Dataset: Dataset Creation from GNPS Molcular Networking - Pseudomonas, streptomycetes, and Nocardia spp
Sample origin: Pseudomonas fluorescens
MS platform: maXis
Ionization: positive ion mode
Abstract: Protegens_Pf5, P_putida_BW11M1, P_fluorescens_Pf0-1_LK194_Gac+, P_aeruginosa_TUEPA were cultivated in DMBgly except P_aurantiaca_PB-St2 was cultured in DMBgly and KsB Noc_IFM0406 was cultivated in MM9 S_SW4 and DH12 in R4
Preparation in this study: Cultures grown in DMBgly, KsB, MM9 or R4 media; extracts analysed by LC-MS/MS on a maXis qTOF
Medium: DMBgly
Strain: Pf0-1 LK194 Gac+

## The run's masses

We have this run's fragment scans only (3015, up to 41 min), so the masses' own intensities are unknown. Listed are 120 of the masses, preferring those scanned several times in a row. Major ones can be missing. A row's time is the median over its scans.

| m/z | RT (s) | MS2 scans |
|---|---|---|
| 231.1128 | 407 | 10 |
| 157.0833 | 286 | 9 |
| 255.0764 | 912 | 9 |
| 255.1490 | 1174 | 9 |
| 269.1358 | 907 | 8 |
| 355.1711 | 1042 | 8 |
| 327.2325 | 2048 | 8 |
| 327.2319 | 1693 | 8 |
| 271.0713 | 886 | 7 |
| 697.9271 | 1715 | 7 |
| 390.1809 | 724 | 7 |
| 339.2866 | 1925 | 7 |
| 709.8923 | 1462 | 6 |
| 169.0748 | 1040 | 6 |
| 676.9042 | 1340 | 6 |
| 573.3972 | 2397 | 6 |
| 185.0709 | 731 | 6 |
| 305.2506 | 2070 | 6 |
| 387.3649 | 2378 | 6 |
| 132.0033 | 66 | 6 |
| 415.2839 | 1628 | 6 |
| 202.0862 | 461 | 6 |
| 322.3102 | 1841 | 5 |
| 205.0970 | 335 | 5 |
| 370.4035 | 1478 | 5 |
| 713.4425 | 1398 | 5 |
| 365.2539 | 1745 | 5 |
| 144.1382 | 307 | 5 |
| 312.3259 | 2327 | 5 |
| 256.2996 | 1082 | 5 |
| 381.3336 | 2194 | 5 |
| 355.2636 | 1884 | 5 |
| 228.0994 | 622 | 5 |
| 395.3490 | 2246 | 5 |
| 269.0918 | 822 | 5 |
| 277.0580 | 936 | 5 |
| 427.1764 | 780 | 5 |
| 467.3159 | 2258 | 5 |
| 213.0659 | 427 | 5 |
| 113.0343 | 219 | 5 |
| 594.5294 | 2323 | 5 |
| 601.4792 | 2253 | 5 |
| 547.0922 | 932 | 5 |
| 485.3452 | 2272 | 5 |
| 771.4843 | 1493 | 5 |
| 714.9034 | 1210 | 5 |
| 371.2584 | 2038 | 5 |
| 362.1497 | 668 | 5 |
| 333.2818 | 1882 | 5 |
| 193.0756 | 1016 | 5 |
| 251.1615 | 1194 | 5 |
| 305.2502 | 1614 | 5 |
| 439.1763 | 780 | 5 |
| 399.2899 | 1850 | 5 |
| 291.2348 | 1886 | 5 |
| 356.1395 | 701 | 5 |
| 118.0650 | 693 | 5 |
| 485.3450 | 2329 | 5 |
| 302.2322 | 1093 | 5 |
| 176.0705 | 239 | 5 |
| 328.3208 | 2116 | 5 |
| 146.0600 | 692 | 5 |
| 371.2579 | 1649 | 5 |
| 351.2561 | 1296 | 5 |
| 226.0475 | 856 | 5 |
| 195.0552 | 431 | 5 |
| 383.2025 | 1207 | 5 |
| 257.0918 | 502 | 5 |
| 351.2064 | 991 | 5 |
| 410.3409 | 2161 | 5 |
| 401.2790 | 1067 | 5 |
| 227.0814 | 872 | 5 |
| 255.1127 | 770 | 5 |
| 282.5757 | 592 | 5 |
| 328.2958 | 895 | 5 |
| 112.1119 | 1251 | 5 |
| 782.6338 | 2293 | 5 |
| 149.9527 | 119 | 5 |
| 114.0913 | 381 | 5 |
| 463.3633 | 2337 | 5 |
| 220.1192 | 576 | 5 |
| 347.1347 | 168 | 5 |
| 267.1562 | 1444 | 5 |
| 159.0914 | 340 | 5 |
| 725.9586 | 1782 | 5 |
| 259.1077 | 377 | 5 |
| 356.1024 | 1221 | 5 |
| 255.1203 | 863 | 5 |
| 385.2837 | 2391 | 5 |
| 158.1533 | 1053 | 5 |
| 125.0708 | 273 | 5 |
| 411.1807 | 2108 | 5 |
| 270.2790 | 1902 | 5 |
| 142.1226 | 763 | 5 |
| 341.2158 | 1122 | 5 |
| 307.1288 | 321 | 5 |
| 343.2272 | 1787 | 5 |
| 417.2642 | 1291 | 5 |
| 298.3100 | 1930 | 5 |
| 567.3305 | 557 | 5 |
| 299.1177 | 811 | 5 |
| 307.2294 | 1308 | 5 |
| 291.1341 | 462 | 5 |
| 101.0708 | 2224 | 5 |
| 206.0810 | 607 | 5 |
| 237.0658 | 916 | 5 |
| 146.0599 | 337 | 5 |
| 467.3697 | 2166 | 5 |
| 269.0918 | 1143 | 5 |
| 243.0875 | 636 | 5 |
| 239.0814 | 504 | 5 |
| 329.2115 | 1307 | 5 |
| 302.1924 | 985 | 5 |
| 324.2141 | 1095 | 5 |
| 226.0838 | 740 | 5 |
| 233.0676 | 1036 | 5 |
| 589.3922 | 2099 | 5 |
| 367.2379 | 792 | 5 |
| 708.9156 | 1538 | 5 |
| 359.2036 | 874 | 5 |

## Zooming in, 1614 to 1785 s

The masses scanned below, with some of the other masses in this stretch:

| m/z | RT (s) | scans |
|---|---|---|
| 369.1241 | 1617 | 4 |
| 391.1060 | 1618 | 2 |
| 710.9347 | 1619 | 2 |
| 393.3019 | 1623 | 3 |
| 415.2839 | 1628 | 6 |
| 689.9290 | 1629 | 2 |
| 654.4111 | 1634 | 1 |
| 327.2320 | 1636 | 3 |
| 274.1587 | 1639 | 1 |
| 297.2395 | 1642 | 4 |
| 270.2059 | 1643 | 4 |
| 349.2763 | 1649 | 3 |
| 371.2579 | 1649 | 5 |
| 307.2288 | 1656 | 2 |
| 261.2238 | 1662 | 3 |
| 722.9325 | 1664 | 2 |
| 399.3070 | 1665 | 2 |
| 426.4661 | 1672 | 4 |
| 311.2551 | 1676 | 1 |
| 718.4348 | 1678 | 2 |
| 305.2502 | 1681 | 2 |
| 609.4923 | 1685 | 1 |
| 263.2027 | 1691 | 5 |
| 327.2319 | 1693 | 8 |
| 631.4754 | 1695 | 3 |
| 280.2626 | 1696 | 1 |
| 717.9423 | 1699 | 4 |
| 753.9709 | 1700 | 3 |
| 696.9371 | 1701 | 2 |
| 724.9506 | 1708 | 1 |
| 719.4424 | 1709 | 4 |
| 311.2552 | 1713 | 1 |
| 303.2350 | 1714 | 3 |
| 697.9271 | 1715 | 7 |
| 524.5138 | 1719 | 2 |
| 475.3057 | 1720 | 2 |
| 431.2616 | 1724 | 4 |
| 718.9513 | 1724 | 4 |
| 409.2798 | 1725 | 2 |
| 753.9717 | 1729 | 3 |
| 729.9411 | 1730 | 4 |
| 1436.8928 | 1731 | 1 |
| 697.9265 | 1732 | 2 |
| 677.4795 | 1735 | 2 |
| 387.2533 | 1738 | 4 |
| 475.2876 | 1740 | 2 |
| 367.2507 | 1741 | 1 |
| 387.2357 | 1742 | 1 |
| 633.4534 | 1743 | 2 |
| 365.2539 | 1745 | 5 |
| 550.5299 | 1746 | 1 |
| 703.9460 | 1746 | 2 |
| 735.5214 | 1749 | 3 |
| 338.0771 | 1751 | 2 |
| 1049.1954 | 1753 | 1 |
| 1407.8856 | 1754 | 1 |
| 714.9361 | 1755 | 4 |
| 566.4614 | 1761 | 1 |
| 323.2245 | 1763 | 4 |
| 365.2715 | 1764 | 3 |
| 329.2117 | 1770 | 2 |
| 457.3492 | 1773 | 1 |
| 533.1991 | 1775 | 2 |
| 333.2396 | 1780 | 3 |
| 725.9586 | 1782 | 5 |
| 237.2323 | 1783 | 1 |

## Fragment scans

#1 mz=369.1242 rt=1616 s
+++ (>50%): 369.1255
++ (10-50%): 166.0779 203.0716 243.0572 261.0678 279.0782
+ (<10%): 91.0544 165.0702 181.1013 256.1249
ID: C21H22O4P+; most likely C21H21O4P as [M+H]+. No structure assigned. Estimated probability 0.99.
Possible structures for C21H21O4P [M+H]+ (probability):
  Tris(4-methylphenyl) phosphate, Cc1ccc(OP(=O)(Oc2ccc(C)cc2)Oc2ccc(C)cc2)cc1 0.16
  Tri-o-tolyl phosphate, Cc1ccccc1OP(=O)(Oc1ccccc1C)Oc1ccccc1C 0.15
  Tri-m-Tolyl Phosphate, Cc1cccc(OP(=O)(Oc2cccc(C)c2)Oc2cccc(C)c2)c1 0.12
  not listed 0.57

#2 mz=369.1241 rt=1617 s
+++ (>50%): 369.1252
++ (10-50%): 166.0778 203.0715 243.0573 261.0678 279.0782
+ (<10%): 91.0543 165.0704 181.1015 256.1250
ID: C21H22O4P+; most likely C21H21O4P as [M+H]+. No structure assigned. Estimated probability 0.99.
Possible structures for C21H21O4P [M+H]+ (probability):
  Tris(4-methylphenyl) phosphate, Cc1ccc(OP(=O)(Oc2ccc(C)cc2)Oc2ccc(C)cc2)cc1 0.16
  Tri-o-tolyl phosphate, Cc1ccccc1OP(=O)(Oc1ccccc1C)Oc1ccccc1C 0.15
  Tri-m-Tolyl Phosphate, Cc1cccc(OP(=O)(Oc2cccc(C)c2)Oc2cccc(C)c2)c1 0.12
  not listed 0.57

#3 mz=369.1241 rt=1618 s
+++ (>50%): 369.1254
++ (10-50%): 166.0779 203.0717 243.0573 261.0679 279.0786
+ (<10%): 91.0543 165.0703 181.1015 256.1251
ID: Peaks explained: 279.0786 C14H16O4P+, 261.0679 C14H14O3P+. C21H22O4P+; most likely C21H21O4P as [M+H]+. No structure assigned. Estimated probability 0.99. Likely class: Organic phosphoric acids and derivatives.
Possible structures for C21H21O4P [M+H]+ (probability):
  Tris(4-methylphenyl) phosphate, Cc1ccc(OP(=O)(Oc2ccc(C)cc2)Oc2ccc(C)cc2)cc1 0.16
  Tri-o-tolyl phosphate, Cc1ccccc1OP(=O)(Oc1ccccc1C)Oc1ccccc1C 0.15
  Tri-m-Tolyl Phosphate, Cc1cccc(OP(=O)(Oc2cccc(C)c2)Oc2cccc(C)c2)c1 0.12
  not listed 0.57

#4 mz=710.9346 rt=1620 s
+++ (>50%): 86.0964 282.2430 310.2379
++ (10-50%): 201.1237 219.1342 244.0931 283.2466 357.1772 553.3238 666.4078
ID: Small ions: 86.0964 C5H12N+.

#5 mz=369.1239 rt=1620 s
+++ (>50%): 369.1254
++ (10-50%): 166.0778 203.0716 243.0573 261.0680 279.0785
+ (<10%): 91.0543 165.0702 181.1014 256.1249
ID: C21H22O4P+; most likely C21H21O4P as [M+H]+. No structure assigned. Estimated probability 0.99.
Possible structures for C21H21O4P [M+H]+ (probability):
  Tris(4-methylphenyl) phosphate, Cc1ccc(OP(=O)(Oc2ccc(C)cc2)Oc2ccc(C)cc2)cc1 0.16
  Tri-o-tolyl phosphate, Cc1ccccc1OP(=O)(Oc1ccccc1C)Oc1ccccc1C 0.15
  Tri-m-Tolyl Phosphate, Cc1cccc(OP(=O)(Oc2cccc(C)c2)Oc2cccc(C)c2)c1 0.12
  not listed 0.57

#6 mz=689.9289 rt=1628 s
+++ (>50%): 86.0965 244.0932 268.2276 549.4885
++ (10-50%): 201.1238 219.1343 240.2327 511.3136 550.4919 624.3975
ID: Small ions: 86.0965 C5H12N+.

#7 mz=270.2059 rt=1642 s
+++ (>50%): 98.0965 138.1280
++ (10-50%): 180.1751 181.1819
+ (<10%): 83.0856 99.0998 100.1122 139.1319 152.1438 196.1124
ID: C15H28NO3+; most likely C15H27NO3 as [M+H]+. No structure assigned. Estimated probability 0.77.

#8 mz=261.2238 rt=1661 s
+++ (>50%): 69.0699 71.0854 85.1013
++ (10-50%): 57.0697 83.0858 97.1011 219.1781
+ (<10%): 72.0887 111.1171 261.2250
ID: Assigned product ions: 219.1781 C12H27OS+, 85.1013 C6H13+, 83.0858 C6H11+, 71.0854 C5H11+, 69.0699 C5H9+, 57.0697 C4H9+. C15H33OS+; most likely C15H32OS as [M+H]+. No structure assigned. Estimated probability 0.95.
Possible structures for C15H32OS [M+H]+ (probability):
  1-propylsulfinyldodecane, CCCCCCCCCCCCS(=O)CCC 0.21
  not listed 0.79

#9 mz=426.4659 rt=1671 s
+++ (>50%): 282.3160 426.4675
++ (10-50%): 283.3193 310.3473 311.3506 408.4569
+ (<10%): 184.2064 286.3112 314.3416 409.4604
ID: Composition C28H60NO+; not identified further. Estimated probability 0.99.
Possible structures for C28H59NO [M+H]+ (probability):
  CCCCCCCCCC[N+]([O-])(CCCCCCCC)CCCCCCCCCC (in silico) 0.21
  not listed 0.79

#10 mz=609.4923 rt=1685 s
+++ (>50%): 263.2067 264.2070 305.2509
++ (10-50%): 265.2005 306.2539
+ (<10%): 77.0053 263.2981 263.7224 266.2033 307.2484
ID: Best ion formula, uncertain: C34H73O4S2+. This ion alone may not settle the call.

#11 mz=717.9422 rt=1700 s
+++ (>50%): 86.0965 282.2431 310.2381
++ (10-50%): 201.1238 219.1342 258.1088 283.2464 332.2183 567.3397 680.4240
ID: Small ions: 86.0965 C5H12N+.

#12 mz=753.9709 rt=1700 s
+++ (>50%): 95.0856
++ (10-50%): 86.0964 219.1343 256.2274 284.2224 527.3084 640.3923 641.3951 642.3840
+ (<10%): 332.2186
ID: Small ions: 95.0856 C7H11+, 86.0964 C5H12N+.

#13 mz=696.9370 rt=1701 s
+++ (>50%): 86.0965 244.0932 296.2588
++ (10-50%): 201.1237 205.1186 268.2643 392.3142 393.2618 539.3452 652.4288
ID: Small ions: 86.0965 C5H12N+.

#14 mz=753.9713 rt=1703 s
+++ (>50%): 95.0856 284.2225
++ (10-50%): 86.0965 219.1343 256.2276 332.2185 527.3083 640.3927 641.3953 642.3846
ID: Small ions: 95.0856 C7H11+, 86.0965 C5H12N+.

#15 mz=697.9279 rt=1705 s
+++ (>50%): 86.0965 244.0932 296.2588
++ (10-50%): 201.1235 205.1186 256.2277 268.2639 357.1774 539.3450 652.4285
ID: Small ions: 86.0965 C5H12N+.

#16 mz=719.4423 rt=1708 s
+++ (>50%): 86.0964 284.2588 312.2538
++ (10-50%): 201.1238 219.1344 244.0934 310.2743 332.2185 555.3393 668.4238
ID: Small ions: 86.0964 C5H12N+. Formula candidates: C34H63N4O12+ 0.10.

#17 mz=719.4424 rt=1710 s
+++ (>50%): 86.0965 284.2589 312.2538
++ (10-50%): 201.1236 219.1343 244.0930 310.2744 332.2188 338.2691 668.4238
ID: Small ions: 86.0965 C5H12N+. Formula candidates: C34H63N4O12+ 0.09.

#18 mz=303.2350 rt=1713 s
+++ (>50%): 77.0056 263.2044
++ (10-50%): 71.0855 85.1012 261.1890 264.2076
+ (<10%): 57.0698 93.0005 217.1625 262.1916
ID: Neutral losses: C3H6 to 261.1890. Small ions: 85.1012 C6H13+, 71.0855 C5H11+, 57.0698 C4H9+. Formula candidates: C17H35O2S+ 0.76. Top candidate: [M+H]+ of C17H34O2S.

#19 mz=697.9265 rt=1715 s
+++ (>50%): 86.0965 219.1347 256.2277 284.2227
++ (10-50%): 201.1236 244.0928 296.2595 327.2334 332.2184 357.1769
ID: Small ions: 86.0965 C5H12N+.

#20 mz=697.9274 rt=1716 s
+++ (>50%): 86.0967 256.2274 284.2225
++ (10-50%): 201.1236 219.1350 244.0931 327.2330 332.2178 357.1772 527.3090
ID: Small ions: 86.0967 C5H12N+.

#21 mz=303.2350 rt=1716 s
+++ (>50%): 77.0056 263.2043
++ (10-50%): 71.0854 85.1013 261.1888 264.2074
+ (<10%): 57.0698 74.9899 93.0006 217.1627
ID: Neutral losses: C3H6 to 261.1888. Small ions: 85.1013 C6H13+, 71.0854 C5H11+, 57.0698 C4H9+. Formula candidates: C17H35O2S+ 0.72. Top candidate: [M+H]+ of C17H34O2S.

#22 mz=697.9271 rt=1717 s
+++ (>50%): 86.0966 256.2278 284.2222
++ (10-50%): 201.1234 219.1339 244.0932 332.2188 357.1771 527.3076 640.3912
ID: Small ions: 86.0966 C5H12N+.

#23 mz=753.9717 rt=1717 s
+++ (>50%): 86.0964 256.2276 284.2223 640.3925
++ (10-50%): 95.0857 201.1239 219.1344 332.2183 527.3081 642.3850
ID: Small ions: 95.0857 C7H11+, 86.0964 C5H12N+.

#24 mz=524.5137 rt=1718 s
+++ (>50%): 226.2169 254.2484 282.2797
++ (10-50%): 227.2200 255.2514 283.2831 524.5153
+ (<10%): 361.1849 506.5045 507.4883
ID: Peaks explained: 282.2797 C18H36NO+, 254.2484 C16H32NO+, 226.2169 C14H28NO+. Composition C32H66N3O2+; not identified further. Estimated probability 0.98. Likely class: Fatty Acyls.

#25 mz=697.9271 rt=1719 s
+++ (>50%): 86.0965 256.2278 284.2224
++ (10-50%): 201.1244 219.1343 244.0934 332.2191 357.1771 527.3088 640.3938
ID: Small ions: 86.0965 C5H12N+.

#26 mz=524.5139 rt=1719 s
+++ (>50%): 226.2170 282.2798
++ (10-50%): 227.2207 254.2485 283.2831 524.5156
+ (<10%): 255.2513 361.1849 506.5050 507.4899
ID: Fragments: 507.4899 C32H63N2O2+, 282.2798 C18H36NO+, 254.2485 C16H32NO+, 226.2170 C14H28NO+. Tentatively N-[2-[2-(dodecanoylamino)ethylamino]ethyl]hexadecanamide, CCCCCCCCCCCCCCCC(=O)NCCNCCNC(=O)CCCCCCCCCCC or a related isomer (C32H65N3O2, [M+H]+). Estimated probability 0.51.
Possible structures for C32H65N3O2 [M+H]+ (probability):
  N-[2-[2-(dodecanoylamino)ethylamino]ethyl]hexadecanamide, CCCCCCCCCCCCCCCC(=O)NCCNCCNC(=O)CCCCCCCCCCC 0.40
  not listed 0.60

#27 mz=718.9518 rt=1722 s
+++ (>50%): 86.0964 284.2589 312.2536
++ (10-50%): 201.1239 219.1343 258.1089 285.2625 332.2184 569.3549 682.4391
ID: Small ions: 86.0964 C5H12N+.

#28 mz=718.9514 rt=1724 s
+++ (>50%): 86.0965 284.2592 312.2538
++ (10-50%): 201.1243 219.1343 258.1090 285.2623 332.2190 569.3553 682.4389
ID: Small ions: 86.0965 C5H12N+.

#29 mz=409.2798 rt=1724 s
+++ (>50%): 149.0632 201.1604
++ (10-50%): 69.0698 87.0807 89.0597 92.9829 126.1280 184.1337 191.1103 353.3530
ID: Small ions: 126.1280 C8H16N+, 89.0597 C4H9O2+, 87.0807 C5H11O+, 69.0698 C5H9+.

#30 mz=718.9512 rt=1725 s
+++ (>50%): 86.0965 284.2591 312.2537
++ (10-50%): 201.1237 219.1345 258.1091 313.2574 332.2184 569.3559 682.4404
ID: Small ions: 86.0965 C5H12N+.

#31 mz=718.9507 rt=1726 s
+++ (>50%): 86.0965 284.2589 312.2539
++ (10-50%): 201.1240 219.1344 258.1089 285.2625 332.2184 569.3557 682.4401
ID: Small ions: 86.0965 C5H12N+.

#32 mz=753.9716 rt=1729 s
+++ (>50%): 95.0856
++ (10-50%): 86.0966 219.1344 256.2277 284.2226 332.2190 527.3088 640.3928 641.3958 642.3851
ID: Small ions: 95.0856 C7H11+, 86.0966 C5H12N+.

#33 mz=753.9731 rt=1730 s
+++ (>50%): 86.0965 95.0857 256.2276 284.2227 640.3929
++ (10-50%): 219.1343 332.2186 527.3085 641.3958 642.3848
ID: Small ions: 95.0857 C7H11+, 86.0965 C5H12N+.

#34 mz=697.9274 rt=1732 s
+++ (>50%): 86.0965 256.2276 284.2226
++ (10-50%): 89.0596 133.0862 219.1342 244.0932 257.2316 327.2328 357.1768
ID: Small ions: 133.0862 C6H13O3+, 89.0596 C4H9O2+, 86.0965 C5H12N+.

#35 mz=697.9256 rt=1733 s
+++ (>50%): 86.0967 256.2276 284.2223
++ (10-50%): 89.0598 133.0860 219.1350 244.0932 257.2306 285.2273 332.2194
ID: Small ions: 89.0598 C4H9O2+, 86.0967 C5H12N+.

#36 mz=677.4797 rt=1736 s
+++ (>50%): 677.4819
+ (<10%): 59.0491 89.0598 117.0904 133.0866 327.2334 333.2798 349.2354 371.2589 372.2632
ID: Small ions: 133.0866 C6H13O3+, 89.0598 C4H9O2+, 59.0491 C3H7O+.

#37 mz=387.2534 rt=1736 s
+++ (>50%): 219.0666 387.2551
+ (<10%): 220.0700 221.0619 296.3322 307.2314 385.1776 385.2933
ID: Formula candidates: C25H31N4+ 0.17.

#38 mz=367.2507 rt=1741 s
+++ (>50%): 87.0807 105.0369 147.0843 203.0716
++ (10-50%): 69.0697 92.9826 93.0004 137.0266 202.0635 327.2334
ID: Best ion formula, uncertain: C18H39O5S+. This scan alone may not settle the call. Estimated probability 0.80.
Possible structures for C18H38O5S [M+H]+ (probability):
  2-hexadecoxyethyl hydrogen sulfate, CCCCCCCCCCCCCCCCOCCOS(=O)(=O)O 0.14
  {[(12S)-12-hydroxyoctadecyl]oxy}sulfonic acid, CCCCCCC(O)CCCCCCCCCCCOS(=O)(=O)O 0.06
  4-(2-dodecoxyethoxy)butane-1-sulfonic acid, CCCCCCCCCCCCOCCOCCCCS(=O)(=O)O 0.05
  not listed 0.75

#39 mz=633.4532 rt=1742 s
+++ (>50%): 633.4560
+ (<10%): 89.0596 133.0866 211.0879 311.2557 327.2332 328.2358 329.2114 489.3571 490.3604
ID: Small ions: 133.0866 C6H13O3+, 89.0596 C4H9O2+.

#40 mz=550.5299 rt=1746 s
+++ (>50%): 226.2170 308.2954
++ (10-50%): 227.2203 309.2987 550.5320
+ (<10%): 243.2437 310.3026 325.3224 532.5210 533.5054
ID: Best ion formula, uncertain: C34H68N3O2+. Estimated probability 0.64.

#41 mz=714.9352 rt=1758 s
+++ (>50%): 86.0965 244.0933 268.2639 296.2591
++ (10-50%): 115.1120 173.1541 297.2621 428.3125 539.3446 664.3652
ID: Small ions: 173.1541 C10H21O2+, 115.1120 C7H15O+, 86.0965 C5H12N+.

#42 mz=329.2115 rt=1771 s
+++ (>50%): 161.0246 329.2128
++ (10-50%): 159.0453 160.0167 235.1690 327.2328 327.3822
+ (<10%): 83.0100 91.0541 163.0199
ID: Best ion formula, uncertain: C21H29O3+. This spectrum alone may not be enough to confirm it.

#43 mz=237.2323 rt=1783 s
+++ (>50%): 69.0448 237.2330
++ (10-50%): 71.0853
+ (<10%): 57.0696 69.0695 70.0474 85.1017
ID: Fragments: 85.1017 C6H13+, 71.0853 C5H11+, 69.0448 C3H5N2+. C15H29N2+; most likely C15H28N2 as [M+H]+. No structure assigned. Estimated probability 0.71.
Possible structures for C15H28N2 [M+H]+ (probability):
  1-dodecylimidazole, CCCCCCCCCCCCn1ccnc1 0.48
  not listed 0.52

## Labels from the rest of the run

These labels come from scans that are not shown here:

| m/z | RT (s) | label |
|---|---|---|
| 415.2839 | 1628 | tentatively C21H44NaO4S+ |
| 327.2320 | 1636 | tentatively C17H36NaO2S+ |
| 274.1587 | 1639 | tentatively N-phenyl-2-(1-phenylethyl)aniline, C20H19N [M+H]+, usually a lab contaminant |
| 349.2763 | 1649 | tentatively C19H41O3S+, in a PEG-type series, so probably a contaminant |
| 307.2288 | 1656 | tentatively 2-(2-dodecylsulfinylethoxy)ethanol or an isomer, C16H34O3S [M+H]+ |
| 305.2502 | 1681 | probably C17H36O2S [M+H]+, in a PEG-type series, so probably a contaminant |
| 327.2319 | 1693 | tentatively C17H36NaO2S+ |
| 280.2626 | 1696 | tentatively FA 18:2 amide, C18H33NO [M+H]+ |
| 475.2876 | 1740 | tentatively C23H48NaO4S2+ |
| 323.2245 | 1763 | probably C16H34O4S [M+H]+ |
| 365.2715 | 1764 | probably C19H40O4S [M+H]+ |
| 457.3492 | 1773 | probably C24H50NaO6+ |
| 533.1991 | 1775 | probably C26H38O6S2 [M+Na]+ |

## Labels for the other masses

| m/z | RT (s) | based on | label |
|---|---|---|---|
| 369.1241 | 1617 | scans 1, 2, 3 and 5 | probably C21H21O4P [M+H]+ |
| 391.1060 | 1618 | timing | probably [M+Na]+ of the molecule that gives 369.1241 (C21H21O4P) |
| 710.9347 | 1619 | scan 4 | unassigned |
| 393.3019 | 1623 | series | probably an ethoxylated polymer, in a series with steps of C2H4O |
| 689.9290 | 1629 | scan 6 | unassigned |
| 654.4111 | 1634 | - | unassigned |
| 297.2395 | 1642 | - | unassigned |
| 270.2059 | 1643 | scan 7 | probably C15H27NO3 [M+H]+ |
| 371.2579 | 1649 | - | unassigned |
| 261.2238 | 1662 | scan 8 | probably C15H32OS [M+H]+, in a PEG-type series, so probably a contaminant |
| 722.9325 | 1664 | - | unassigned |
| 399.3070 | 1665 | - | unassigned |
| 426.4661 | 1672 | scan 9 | C28H60NO+ |
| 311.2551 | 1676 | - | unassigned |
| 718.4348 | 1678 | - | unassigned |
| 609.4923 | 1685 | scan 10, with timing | probably [2M+H]+ of the molecule that gives 305.2502 (C17H36O2S), in a PEG-type series, so probably a contaminant |
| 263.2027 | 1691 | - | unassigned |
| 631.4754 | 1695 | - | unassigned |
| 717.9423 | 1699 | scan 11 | unassigned |
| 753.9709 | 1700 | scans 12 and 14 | unassigned |
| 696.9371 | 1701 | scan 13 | unassigned |
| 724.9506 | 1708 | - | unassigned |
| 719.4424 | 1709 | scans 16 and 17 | unassigned |
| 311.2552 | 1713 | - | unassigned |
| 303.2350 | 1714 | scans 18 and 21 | unassigned |
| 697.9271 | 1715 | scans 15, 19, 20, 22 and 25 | unassigned |
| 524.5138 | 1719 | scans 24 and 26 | tentatively N-[2-[2-(dodecanoylamino)ethylamino]ethyl]hexadecanamide or an isomer, C32H65N3O2 [M+H]+ |
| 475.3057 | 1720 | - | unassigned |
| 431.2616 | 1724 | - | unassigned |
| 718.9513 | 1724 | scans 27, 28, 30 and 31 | unassigned |
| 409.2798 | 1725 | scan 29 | unassigned |
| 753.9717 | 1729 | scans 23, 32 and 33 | unassigned |
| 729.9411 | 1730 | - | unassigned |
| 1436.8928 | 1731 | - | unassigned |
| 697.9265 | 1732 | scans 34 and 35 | unassigned |
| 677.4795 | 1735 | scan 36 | unassigned |
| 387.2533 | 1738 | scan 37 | unassigned |
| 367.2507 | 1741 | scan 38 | tentatively C18H39O5S+ |
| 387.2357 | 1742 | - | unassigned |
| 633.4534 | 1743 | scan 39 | unassigned |
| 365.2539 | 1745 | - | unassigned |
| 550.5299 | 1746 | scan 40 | tentatively C34H68N3O2+ |
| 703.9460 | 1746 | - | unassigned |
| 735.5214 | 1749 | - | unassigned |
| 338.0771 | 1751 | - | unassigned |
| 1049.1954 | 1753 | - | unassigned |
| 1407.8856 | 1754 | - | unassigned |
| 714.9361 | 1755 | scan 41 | unassigned |
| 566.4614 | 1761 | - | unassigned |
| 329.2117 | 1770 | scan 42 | tentatively C21H29O3+ |
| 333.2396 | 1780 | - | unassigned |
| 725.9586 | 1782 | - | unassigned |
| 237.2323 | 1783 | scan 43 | probably C15H28N2 [M+H]+ |

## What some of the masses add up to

- At 1617 s, 2 masses probably come from one molecule, C21H21O4P: 369.1241 [M+H]+ and 391.1060 [M+Na]+.
- At 1681 s, 2 masses probably come from one molecule, C17H36O2S, in a PEG-type series, so probably a contaminant: 305.2502 [M+H]+ and 609.4923 [2M+H]+.